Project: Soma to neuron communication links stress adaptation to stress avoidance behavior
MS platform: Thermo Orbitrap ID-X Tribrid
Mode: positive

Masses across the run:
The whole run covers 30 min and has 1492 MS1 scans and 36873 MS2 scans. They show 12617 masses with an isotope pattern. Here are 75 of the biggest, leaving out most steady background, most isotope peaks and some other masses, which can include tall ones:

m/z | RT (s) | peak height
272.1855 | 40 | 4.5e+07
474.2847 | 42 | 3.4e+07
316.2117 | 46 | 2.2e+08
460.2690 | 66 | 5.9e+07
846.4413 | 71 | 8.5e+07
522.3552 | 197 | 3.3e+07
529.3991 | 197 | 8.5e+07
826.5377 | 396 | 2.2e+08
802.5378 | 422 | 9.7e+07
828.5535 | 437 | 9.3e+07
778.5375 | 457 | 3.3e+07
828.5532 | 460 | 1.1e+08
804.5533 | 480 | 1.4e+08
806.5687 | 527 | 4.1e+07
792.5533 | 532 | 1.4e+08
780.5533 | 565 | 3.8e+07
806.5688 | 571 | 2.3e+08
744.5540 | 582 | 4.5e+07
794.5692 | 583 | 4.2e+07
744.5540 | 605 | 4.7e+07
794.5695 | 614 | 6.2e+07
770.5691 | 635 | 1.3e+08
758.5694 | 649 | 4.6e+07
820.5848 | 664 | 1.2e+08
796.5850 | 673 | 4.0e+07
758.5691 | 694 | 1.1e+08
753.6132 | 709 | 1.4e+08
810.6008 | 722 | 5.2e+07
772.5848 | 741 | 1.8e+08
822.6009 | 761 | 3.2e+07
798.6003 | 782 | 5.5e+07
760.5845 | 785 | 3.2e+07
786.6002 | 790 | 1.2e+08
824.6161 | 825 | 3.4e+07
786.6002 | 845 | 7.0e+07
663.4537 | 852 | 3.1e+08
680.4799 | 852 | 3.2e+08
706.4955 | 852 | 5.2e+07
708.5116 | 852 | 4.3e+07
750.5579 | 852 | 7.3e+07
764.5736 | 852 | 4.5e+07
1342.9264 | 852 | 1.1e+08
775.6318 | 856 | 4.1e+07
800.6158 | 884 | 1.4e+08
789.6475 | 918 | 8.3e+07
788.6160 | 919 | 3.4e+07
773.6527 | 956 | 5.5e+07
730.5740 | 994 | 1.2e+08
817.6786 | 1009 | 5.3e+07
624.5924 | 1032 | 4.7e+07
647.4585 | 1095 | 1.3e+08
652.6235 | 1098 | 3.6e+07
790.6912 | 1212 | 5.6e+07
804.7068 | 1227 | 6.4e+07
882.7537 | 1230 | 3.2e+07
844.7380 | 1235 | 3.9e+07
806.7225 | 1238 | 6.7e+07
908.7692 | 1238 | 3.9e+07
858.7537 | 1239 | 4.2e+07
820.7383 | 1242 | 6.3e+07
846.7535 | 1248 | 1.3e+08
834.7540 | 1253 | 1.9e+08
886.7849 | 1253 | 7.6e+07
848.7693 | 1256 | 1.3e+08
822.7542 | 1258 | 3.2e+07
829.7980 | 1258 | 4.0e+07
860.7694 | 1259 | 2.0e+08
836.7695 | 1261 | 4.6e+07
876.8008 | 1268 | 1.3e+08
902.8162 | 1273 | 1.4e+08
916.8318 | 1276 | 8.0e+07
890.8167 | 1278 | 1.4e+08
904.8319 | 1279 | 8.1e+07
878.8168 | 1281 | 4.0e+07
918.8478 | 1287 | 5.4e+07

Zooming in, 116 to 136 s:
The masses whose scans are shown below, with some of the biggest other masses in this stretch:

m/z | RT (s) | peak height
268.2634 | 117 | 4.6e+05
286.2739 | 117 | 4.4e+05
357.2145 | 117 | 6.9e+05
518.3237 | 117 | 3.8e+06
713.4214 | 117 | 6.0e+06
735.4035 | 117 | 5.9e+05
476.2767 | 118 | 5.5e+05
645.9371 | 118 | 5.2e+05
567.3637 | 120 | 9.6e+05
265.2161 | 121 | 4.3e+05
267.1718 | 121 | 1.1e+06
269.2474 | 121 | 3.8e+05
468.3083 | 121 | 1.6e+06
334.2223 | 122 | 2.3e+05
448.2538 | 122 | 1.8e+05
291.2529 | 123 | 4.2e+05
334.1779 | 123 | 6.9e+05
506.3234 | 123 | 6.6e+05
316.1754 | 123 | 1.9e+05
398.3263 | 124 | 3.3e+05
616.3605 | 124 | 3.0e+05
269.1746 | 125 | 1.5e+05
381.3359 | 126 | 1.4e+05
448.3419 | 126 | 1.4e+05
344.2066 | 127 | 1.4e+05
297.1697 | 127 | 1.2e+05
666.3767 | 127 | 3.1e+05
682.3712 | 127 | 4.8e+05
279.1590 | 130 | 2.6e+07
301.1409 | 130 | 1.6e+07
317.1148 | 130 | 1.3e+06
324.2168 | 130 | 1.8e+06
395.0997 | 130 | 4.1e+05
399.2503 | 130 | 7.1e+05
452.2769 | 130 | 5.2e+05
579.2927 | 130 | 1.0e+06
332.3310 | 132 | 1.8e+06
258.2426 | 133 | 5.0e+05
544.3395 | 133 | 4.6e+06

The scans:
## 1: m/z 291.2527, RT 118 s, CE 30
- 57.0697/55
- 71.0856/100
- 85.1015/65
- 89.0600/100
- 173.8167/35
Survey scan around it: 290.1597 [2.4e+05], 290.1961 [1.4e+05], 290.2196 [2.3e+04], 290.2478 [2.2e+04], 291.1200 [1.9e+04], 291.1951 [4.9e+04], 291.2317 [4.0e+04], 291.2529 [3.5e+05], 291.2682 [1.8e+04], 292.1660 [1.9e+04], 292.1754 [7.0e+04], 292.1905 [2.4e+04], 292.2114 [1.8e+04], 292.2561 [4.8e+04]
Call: C16H35O4+; most likely C16H34O4 as [M+H]+. No structure assigned. Likely class: Organooxygen compounds.
Peak formulas, by exact mass: m/z 57.0697 C4H9+; m/z 71.0856 C5H11+; m/z 85.1015 C6H13+
Structure candidates for C16H34O4 [M+H]+, most likely first: 2-[2-(2-decoxyethoxy)ethoxy]ethanol, CCCCCCCCCCOCCOCCOCCO (49%); not listed (51%)

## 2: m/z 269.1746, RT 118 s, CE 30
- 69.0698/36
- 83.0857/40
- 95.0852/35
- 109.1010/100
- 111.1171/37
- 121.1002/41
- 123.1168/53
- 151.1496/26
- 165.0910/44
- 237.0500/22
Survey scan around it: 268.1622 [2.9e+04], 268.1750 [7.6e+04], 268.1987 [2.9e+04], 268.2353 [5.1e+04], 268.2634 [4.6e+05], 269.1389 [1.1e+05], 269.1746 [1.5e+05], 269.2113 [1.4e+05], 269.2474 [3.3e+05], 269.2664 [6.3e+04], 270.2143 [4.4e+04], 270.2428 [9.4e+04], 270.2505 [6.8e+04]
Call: Ion formula C15H25O4+; adduct and structure open.
Peak formulas, by exact mass: m/z 69.0698 C5H9+; m/z 83.0857 C6H11+ (C9H14O4 lost); m/z 95.0852 C7H11+ (C8H14O4 lost); m/z 109.1010 C8H13+ (C7H12O4 lost); m/z 111.1171 C8H15+ (C7H10O4 lost); m/z 121.1002 C9H13+ (C6H12O4 lost); m/z 123.1168 C9H15+ (C6H10O4 lost); m/z 165.0910 C10H13O2+ (C5H12O2 lost)

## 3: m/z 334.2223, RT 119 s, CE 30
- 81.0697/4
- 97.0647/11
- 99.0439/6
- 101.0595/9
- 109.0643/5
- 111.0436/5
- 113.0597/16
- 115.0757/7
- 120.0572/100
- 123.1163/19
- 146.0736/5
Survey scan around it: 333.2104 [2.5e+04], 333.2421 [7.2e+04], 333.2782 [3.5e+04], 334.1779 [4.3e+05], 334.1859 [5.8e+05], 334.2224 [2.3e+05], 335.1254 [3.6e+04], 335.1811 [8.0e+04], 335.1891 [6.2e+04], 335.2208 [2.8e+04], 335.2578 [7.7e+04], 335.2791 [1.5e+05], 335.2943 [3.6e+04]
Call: C16H32NO6+; most likely C16H28O6 as [M+NH4]+. No structure assigned. The spectrum may be mixed.
Peak formulas, by exact mass: m/z 81.0697 C6H9+; m/z 97.0647 C6H9O+; m/z 99.0439 C5H7O2+; m/z 101.0595 C5H9O2+; m/z 109.0643 C7H9O+; m/z 111.0436 C6H7O2+; m/z 113.0597 C6H9O2+; m/z 115.0757 C6H11O2+; m/z 120.0572 C8H8O+•; m/z 123.1163 C9H15+

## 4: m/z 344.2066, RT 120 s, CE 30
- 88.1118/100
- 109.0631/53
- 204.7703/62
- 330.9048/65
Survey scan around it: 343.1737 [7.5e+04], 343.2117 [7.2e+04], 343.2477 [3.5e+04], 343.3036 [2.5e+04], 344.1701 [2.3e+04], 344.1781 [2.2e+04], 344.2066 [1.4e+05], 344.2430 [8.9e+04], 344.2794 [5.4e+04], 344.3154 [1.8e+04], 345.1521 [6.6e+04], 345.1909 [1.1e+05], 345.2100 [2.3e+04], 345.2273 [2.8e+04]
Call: Best ion formula, uncertain: C17H30NO6+. Another ion of the same compound would help confirm this. Much of the strong signal is not assigned to this ion. The spectrum may be mixed.

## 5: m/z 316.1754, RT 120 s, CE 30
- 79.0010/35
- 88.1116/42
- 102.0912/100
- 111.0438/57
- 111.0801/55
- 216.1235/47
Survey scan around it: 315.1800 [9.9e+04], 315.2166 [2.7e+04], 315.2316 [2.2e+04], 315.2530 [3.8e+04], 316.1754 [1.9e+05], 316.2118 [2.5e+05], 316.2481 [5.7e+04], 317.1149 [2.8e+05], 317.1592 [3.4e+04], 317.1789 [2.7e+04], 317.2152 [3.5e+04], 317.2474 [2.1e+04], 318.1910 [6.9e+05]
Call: Best ion formula, uncertain: C15H26NO6+. The spectrum may be mixed.
Peak formulas, by exact mass: m/z 88.1116 C5H14N+; m/z 102.0912 C5H12NO+; m/z 111.0438 C6H7O2+; m/z 111.0801 C7H11O+; m/z 216.1235 C10H18NO4+ (C5H8O2 lost)

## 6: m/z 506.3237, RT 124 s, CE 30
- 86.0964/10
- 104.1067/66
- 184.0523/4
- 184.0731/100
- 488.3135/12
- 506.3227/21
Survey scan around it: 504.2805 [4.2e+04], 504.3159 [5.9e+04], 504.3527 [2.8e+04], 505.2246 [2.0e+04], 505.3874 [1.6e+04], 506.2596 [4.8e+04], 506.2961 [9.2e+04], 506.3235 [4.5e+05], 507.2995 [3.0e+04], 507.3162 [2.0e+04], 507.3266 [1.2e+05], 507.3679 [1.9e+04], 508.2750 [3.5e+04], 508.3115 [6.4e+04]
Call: Fragments are those of a lysophosphatidylcholine. Mass fits LPC 17:2, C25H48NO7P, as [M+H]+. Double-bond position and branching are not determined.
Peak formulas, by exact mass: m/z 86.0964 C5H12N+; m/z 104.1067 C5H14NO+; m/z 184.0731 C5H15NO4P+; m/z 488.3135 C25H47NO6P+ (H2O lost); m/z 506.3227 C25H49NO7P+ (precursor)

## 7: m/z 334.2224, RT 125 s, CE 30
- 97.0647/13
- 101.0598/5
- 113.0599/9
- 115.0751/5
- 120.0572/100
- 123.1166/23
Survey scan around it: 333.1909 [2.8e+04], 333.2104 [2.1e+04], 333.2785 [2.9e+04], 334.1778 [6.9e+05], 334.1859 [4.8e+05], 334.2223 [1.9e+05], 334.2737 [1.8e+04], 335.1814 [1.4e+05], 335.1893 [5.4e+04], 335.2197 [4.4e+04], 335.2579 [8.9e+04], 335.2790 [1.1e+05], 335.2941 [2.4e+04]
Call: C16H32NO6+; most likely C16H28O6 as [M+NH4]+. No structure assigned. The spectrum may be mixed.
Peak formulas, by exact mass: m/z 97.0647 C6H9O+; m/z 101.0598 C5H9O2+; m/z 113.0599 C6H9O2+; m/z 115.0751 C6H11O2+; m/z 120.0572 C8H8O+•; m/z 123.1166 C9H15+

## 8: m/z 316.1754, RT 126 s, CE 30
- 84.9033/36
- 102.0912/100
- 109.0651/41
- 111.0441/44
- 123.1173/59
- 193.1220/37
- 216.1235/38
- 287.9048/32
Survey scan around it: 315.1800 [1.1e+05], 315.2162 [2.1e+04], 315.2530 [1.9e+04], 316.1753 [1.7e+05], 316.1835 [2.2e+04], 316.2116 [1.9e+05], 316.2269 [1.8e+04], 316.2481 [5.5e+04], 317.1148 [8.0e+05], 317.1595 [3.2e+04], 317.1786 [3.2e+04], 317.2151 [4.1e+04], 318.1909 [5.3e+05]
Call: Best ion formula, uncertain: C15H26NO6+. The spectrum may be mixed.
Peak formulas, by exact mass: m/z 102.0912 C5H12NO+; m/z 109.0651 C7H9O+; m/z 111.0441 C6H7O2+; m/z 123.1173 C9H15+ (C6H11NO6 lost); m/z 193.1220 C12H17O2+ (C3H9NO4 lost); m/z 216.1235 C10H18NO4+ (C5H8O2 lost)

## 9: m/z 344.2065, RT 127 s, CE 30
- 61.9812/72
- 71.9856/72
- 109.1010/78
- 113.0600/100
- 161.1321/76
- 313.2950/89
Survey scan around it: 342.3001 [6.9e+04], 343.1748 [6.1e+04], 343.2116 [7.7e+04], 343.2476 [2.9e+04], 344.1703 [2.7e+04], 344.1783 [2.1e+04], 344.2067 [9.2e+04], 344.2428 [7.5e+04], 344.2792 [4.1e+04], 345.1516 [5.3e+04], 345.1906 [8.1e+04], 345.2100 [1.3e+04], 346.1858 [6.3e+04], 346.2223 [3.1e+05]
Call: Ion formula C17H30NO6+; adduct and structure open. Another ion of the same compound would help confirm this.
Peak formulas, by exact mass: m/z 109.1010 C8H13+; m/z 113.0600 C6H9O2+; m/z 161.1321 C12H17+ (C5H13NO6 lost)

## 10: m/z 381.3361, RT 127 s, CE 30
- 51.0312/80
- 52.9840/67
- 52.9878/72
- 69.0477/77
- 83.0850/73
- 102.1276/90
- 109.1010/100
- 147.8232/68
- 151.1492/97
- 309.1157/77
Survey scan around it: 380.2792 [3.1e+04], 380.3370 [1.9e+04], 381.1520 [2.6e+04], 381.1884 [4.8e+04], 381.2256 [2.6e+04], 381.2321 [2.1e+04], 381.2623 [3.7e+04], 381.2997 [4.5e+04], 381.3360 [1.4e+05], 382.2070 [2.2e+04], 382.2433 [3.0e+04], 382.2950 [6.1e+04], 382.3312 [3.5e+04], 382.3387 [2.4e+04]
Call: Ion formula C24H45O3+; adduct and structure open. A better scan would help confirm this. Much of the strong signal is not assigned to this ion. The spectrum may be mixed.

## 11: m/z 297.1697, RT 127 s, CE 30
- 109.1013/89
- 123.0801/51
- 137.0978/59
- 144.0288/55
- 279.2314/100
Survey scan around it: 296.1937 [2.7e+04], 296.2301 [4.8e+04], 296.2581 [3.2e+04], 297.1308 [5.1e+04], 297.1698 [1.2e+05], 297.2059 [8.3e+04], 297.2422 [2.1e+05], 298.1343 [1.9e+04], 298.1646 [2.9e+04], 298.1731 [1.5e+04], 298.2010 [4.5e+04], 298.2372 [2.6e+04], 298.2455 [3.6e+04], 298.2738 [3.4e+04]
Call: Best ion formula, uncertain: C16H25O5+. Another ion of the same compound would help confirm this. Much of the strong signal is not assigned to this ion. The spectrum may be mixed.

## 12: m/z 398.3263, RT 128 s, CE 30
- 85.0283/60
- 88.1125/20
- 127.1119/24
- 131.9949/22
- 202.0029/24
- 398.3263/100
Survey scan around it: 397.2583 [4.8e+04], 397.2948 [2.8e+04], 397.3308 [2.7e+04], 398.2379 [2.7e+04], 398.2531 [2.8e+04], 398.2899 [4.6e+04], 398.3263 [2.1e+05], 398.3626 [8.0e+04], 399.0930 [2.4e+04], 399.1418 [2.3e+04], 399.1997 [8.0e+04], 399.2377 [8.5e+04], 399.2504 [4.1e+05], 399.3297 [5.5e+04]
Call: Best ion formula, uncertain: C23H44NO4+. The spectrum may be mixed.
Peak formulas, by exact mass: m/z 85.0283 C4H5O2+; m/z 88.1125 C5H14N+; m/z 127.1119 C8H15O+; m/z 398.3263 C23H44NO4+ (precursor)

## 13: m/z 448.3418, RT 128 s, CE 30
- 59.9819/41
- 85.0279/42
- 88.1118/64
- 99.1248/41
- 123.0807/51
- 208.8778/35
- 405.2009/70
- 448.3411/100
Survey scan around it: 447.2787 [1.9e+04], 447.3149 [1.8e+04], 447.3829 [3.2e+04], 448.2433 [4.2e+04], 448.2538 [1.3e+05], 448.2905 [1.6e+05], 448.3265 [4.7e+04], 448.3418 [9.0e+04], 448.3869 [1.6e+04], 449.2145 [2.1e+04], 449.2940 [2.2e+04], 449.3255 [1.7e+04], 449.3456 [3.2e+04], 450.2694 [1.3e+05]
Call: Ion formula C27H46NO4+; adduct and structure open. A better scan would help confirm this. The spectrum may be mixed.

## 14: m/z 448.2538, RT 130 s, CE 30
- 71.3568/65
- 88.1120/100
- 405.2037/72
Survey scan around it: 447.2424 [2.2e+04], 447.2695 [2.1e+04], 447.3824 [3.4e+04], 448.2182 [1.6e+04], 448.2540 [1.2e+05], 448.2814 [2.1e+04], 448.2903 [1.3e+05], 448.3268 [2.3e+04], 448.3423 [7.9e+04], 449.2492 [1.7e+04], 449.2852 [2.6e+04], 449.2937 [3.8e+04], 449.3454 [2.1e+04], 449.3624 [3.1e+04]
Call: Ion formula C21H38NO9+; adduct and structure open. A better scan would help confirm this. The spectrum may be mixed.

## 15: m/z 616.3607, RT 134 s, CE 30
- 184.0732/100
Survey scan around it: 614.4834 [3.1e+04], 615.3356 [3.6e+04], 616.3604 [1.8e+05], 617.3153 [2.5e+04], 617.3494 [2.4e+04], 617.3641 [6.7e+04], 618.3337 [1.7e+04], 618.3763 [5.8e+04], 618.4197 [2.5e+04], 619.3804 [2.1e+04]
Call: Best ion formula, uncertain: C31H55NO9P+.
Peak formulas, by exact mass: m/z 184.0732 C5H15NO4P+

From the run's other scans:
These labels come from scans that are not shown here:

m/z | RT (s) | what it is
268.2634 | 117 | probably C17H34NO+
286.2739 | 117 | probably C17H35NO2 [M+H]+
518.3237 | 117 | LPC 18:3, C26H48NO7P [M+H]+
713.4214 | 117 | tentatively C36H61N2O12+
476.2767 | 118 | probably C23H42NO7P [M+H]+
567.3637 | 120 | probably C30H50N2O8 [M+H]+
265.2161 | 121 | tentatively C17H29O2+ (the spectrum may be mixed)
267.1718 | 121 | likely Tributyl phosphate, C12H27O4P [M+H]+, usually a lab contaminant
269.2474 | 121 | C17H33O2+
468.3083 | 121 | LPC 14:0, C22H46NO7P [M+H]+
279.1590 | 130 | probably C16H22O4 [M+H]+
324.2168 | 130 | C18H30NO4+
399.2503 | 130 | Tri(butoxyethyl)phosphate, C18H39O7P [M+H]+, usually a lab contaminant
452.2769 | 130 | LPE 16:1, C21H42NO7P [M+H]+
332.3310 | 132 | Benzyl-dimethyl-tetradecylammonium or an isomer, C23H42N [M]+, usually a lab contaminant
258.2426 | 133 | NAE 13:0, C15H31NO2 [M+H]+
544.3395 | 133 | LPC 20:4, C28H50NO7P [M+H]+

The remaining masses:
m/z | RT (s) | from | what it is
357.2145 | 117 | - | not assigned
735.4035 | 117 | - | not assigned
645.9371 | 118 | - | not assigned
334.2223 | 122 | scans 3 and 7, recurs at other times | probably C16H28O6 [M+NH4]+ (the spectrum may be mixed) (perhaps background, or a peak's tail)
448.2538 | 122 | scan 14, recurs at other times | probably C21H38NO9+ (the spectrum may be mixed) (perhaps background, or a peak's tail)
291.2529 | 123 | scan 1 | probably C16H34O4 [M+H]+
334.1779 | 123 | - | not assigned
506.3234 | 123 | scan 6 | LPC 17:2, C25H48NO7P [M+H]+
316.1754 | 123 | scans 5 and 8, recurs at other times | tentatively C15H26NO6+ (the spectrum may be mixed) (perhaps background, or a peak's tail)
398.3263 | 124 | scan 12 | tentatively C23H44NO4+ (the spectrum may be mixed)
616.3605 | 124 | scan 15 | tentatively C31H55NO9P+
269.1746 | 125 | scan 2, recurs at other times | C15H25O4+ (perhaps background, or a peak's tail)
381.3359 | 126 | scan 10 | probably C24H45O3+ (the spectrum may be mixed)
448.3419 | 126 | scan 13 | probably C27H46NO4+ (the spectrum may be mixed)
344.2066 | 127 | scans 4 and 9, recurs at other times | tentatively C17H30NO6+ (the spectrum may be mixed) (perhaps background, or a peak's tail)
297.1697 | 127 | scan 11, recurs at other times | tentatively C16H25O5+ (the spectrum may be mixed) (perhaps background, or a peak's tail)
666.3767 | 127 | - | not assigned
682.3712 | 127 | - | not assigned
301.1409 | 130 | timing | probably [M+Na]+ of the molecule that gives 279.1590 (C16H22O4)
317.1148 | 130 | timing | probably [M+K]+ of the molecule that gives 279.1590 (C16H22O4)
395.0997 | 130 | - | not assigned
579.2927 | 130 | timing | probably [2M+Na]+ of the molecule that gives 279.1590 (C16H22O4)

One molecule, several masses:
- At 130 s, 4 masses probably come from one molecule, C16H22O4: 279.1590 [M+H]+, 301.1409 [M+Na]+, 317.1148 [M+K]+ and 579.2927 [2M+Na]+.